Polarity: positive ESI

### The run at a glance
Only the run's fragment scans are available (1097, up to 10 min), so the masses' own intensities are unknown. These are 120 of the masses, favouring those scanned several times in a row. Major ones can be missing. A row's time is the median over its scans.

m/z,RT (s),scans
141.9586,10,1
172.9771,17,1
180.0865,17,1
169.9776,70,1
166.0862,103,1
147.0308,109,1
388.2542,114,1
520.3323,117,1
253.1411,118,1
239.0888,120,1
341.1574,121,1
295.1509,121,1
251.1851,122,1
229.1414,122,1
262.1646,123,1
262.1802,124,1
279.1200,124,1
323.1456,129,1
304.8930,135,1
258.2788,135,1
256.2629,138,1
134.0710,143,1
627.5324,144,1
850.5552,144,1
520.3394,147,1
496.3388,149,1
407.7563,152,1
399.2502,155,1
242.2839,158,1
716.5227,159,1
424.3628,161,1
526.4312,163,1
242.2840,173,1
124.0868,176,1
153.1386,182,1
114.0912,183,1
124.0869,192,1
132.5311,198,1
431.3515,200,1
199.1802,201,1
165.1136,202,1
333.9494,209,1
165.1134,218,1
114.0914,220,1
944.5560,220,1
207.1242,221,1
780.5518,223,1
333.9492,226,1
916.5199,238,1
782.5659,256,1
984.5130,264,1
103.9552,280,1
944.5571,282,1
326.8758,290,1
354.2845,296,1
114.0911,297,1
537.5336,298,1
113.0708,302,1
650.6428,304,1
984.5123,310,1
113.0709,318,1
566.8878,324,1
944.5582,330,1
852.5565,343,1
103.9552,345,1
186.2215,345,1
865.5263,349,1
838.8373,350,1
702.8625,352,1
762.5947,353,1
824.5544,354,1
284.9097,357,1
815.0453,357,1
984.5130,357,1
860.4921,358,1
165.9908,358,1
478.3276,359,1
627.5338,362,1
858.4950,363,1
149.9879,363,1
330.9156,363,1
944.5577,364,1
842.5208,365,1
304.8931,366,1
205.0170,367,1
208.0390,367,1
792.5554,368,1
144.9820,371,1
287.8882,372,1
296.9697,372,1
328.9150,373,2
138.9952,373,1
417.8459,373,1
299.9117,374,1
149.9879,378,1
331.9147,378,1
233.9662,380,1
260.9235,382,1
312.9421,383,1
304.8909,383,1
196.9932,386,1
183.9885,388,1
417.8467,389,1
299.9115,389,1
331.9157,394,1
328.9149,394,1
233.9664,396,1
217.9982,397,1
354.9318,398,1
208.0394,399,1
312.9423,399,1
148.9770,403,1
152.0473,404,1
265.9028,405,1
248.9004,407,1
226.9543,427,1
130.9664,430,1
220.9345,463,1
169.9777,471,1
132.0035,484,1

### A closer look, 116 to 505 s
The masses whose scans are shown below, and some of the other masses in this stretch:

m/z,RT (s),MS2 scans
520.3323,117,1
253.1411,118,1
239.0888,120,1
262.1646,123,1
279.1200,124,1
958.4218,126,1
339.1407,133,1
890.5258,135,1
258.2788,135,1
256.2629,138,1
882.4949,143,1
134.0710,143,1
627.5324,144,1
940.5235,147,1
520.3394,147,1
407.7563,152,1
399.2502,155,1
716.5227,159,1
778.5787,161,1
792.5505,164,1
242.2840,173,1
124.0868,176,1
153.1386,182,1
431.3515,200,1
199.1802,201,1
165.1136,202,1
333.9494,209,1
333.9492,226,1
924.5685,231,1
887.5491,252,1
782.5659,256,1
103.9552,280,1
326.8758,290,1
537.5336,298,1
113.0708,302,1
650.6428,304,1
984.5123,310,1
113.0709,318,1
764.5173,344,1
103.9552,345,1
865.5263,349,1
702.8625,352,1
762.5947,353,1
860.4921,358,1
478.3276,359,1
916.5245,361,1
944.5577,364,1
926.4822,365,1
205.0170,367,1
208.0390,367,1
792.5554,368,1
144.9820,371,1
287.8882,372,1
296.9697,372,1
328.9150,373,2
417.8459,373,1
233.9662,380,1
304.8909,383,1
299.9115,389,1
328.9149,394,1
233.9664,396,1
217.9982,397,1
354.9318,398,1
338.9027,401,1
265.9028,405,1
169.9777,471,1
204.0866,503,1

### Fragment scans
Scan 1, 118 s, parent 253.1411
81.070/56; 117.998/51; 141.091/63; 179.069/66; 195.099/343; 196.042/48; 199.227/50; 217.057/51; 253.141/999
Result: Composition C12H22NaO4+; not identified further.
Peak formulas, by exact mass:
  81.070 C6H9+ (C6H13NaO4 lost)
  141.091 C8H13O2+ (C4H9NaO2 lost)
  179.069 C8H12NaO3+ (C4H10O lost)
  195.099 C9H16NaO3+ (C3H6O lost)
  253.141 C12H22NaO4+ (precursor)

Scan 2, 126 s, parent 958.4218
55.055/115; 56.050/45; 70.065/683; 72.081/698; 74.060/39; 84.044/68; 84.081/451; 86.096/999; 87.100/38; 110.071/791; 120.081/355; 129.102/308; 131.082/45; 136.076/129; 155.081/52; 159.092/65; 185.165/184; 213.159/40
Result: Not annotated.

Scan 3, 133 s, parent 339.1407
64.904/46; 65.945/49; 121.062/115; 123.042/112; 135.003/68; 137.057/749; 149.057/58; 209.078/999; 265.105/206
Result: Likely formula C15H24O7 ([M+Na]+, ion C15H24NaO7+).
Peak formulas, by exact mass:
  121.062 C6H10NaO+
  123.042 C5H8NaO2+
  137.057 C6H10NaO2+
  149.057 C7H10NaO2+ (C8H14O5 lost)
  209.078 C9H14NaO4+ (C6H10O3 lost)
  265.105 C12H18NaO5+ (C3H6O2 lost)

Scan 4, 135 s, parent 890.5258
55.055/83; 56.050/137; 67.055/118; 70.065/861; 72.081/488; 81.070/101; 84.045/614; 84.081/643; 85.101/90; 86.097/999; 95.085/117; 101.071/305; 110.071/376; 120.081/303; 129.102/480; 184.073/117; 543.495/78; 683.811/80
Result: Unknown.

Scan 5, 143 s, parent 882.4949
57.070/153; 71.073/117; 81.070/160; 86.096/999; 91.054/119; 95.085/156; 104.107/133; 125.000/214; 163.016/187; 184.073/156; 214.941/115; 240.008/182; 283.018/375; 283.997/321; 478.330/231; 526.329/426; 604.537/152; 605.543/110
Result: Not annotated.

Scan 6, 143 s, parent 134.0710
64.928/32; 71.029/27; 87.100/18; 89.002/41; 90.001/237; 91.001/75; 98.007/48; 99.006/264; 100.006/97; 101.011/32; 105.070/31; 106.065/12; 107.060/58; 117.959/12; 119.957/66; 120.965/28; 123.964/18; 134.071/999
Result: Composition C7H8N3+; not identified further. This scan alone may not settle the call.

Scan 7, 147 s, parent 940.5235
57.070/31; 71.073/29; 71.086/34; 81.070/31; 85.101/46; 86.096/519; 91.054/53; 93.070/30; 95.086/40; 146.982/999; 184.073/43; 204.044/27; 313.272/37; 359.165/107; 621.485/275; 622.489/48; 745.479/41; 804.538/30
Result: Not annotated.

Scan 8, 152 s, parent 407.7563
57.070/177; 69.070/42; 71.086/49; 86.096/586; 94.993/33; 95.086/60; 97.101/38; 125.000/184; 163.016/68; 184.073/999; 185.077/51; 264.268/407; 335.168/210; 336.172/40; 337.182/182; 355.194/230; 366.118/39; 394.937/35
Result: No annotation.

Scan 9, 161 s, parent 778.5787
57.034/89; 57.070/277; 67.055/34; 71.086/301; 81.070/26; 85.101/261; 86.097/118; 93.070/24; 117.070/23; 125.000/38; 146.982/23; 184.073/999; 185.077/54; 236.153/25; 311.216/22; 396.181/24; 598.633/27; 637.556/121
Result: Unassigned.

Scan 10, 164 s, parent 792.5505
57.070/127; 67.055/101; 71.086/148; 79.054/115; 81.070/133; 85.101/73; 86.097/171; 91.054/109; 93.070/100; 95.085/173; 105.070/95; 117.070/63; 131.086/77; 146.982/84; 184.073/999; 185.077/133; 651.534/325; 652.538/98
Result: Best ion formula, uncertain: C45H79NO8P+. Class: Glycerophospholipids.
Peak formulas, by exact mass:
  57.070 C4H9+
  67.055 C5H7+
  71.086 C5H11+
  79.054 C6H7+
  81.070 C6H9+
  85.101 C6H13+
  86.097 C5H12N+
  91.054 C7H7+
  93.070 C7H9+
  95.085 C7H11+
  105.070 C8H9+
  117.070 C9H9+
  131.086 C10H11+
  184.073 C5H15NO4P+
  651.534 C43H71O4+ (C2H8NO4P lost)

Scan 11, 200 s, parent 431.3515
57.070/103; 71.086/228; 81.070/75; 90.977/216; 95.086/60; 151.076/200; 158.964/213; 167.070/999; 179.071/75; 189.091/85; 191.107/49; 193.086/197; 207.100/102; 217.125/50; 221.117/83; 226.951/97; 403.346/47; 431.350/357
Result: Best ion formula, uncertain: C28H47O3+.
Possible structures for C28H46O3 [M+H]+ (probability):
  28% CC(=CCC1=C(O)C(C)=C(C)C(=O)C1=O)CCCC(C)CCCC(C)CCCC(C)C
  16% CC1=C(C)C2=C(CCC(C)(CCCC(C)CCCC(C)CCCC(C)C)O2)C(=O)C1=O
  4% COC1=C(CC=C(C)CCCC(C)CCCC(C)CCCC(C)C)C(=O)C(C)=CC1=O
  52% other
Peak formulas, by exact mass:
  57.070 C4H9+
  71.086 C5H11+
  81.070 C6H9+
  95.086 C7H11+
  151.076 C9H11O2+
  167.070 C9H11O3+
  179.071 C10H11O3+
  189.091 C12H13O2+
  191.107 C12H15O2+
  193.086 C11H13O3+
  221.117 C13H17O3+
  431.350 C28H47O3+ (precursor)

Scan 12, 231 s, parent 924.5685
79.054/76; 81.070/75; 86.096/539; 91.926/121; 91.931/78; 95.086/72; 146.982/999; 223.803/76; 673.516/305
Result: No confident match or formula.

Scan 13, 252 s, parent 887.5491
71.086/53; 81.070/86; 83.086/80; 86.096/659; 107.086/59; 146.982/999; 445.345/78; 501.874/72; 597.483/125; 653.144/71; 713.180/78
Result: No annotation.

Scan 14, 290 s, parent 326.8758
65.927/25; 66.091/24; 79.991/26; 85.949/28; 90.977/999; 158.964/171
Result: Likely inorganic or metal-containing ion.

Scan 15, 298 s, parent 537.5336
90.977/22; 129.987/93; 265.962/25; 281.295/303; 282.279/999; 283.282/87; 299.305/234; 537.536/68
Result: Likely formula C34H68N2O2 ([M+H]+, ion C34H69N2O2+). Class: Fatty Acyls.
Possible structures for C34H68N2O2 [M+H]+ (probability):
  50% N-[2-(hexadecanoylamino)ethyl]hexadecanamide, CCCCCCCCCCCCCCCC(=O)NCCNC(=O)CCCCCCCCCCCCCCC
  50% other
Peak formulas, by exact mass:
  281.295 C18H37N2+
  282.279 C18H36NO+
  299.305 C18H39N2O+
  537.536 C34H69N2O2+ (precursor)

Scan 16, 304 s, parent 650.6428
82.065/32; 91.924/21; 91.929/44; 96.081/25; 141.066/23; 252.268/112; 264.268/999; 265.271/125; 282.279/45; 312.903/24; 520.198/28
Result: Lipid: Cer 18:1;O2/24:0 (C42H83NO3, [M+H]+).
Peak formulas, by exact mass:
  252.268 C17H34N+
  264.268 C18H34N+
  282.279 C18H36NO+

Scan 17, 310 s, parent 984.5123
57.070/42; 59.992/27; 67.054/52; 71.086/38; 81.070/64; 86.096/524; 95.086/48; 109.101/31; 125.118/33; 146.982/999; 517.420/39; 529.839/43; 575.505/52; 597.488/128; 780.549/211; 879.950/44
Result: Unknown.

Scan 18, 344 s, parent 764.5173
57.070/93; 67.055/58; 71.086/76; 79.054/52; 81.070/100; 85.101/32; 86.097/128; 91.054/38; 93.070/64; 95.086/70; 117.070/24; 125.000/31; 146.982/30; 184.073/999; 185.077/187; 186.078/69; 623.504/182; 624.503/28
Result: Best ion formula, uncertain: C43H75NO8P+. Class: Glycerophospholipids.
Peak formulas, by exact mass:
  57.070 C4H9+
  67.055 C5H7+
  71.086 C5H11+
  79.054 C6H7+
  81.070 C6H9+
  86.097 C5H12N+
  93.070 C7H9+
  95.086 C7H11+
  184.073 C5H15NO4P+
  623.504 C41H67O4+ (C2H8NO4P lost)

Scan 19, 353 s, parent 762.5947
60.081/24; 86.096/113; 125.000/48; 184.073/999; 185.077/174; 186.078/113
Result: Likely the lipid PC 34:1 (C42H82NO8P, [M+H]+). The selected precursor is its M+2 isotope peak.

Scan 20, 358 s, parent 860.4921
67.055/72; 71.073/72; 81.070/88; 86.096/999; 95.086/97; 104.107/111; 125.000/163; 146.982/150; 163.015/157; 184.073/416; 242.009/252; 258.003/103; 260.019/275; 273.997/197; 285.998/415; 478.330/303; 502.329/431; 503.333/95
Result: Not annotated.

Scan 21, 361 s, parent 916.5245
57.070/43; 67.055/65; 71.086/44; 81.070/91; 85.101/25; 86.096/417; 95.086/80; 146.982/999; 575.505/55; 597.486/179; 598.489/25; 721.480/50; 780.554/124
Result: Not annotated.

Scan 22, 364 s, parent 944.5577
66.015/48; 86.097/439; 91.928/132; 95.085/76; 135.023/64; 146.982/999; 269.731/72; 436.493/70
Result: No annotation.

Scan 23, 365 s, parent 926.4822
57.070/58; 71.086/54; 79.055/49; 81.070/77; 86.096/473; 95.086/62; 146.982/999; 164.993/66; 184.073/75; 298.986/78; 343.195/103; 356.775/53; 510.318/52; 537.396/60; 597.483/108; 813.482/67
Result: Unassigned.

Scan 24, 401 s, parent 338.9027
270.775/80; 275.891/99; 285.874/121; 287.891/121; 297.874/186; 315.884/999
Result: Likely inorganic or metal-containing ion.

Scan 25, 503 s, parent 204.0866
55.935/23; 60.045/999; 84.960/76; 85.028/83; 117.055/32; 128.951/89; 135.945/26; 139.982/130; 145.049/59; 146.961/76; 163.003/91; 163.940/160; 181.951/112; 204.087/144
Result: Best ion formula, uncertain: C8H14NO5+. This spectrum alone may not be enough to confirm it.
Possible structures (probability):
  7% N-Acetyl-glucopyranosylamine, CC(=O)NC1OC(CO)C(O)C(O)C1O as [M+H-H2O]+
  4% CC(=O)NC1=CC(O)C(O)C(CO)O1 as [M+H]+
  89% other
Peak formulas, by exact mass:
  60.045 C2H6NO+ (C6H8O4 lost)
  85.028 C4H5O2+ (C4H9NO3 lost)
  145.049 C6H9O4+ (C2H5NO lost)
  204.087 C8H14NO5+ (precursor)

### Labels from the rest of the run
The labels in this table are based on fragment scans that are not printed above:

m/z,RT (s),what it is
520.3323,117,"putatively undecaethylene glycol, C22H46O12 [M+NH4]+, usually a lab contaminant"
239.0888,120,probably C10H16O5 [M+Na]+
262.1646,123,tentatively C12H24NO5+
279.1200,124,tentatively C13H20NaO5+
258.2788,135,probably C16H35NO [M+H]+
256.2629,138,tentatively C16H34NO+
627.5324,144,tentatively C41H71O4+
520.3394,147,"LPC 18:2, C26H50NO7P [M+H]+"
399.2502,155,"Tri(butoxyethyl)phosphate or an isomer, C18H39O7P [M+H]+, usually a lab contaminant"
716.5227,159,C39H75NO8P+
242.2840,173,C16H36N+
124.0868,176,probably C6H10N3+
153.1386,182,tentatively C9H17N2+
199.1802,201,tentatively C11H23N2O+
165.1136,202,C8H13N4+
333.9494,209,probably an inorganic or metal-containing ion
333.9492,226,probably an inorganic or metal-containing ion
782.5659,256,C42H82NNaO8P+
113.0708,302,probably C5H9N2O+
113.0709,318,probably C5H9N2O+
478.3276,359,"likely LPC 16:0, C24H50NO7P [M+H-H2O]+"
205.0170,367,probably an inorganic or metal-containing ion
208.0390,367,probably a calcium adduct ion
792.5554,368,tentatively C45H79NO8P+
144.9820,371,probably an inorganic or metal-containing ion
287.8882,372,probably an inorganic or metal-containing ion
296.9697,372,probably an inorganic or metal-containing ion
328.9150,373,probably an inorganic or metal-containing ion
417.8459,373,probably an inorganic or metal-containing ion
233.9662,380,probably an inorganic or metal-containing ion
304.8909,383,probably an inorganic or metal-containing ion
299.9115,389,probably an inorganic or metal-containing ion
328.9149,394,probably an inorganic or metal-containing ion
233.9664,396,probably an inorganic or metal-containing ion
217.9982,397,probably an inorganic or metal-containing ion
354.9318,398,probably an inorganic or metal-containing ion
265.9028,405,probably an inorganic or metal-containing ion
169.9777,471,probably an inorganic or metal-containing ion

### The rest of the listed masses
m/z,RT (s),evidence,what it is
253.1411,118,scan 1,C12H22NaO4+
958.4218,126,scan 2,not assigned
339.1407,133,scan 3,probably C15H24O7 [M+Na]+
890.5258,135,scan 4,not assigned
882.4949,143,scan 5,not assigned
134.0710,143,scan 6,probably C7H8N3+
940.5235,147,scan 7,not assigned
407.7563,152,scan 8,not assigned
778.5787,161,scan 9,not assigned
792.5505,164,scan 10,tentatively C45H79NO8P+
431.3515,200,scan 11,tentatively C28H47O3+
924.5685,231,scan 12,not assigned
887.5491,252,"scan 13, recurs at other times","not assigned (perhaps background, or a peak's tail)"
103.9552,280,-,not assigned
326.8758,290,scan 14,probably an inorganic or metal-containing ion
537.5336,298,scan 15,probably C34H68N2O2 [M+H]+
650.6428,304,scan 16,"Cer 18:1;O2/24:0, C42H83NO3 [M+H]+"
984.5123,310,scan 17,not assigned
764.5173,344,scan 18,tentatively C43H75NO8P+
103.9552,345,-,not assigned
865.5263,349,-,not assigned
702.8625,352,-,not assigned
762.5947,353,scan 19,perhaps an isotope peak of C42H83NO8P+
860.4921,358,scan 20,not assigned
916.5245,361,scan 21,not assigned
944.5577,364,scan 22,not assigned
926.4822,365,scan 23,not assigned
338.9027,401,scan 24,probably an inorganic or metal-containing ion
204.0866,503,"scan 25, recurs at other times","tentatively C8H14NO5+ (perhaps background, or a peak's tail)"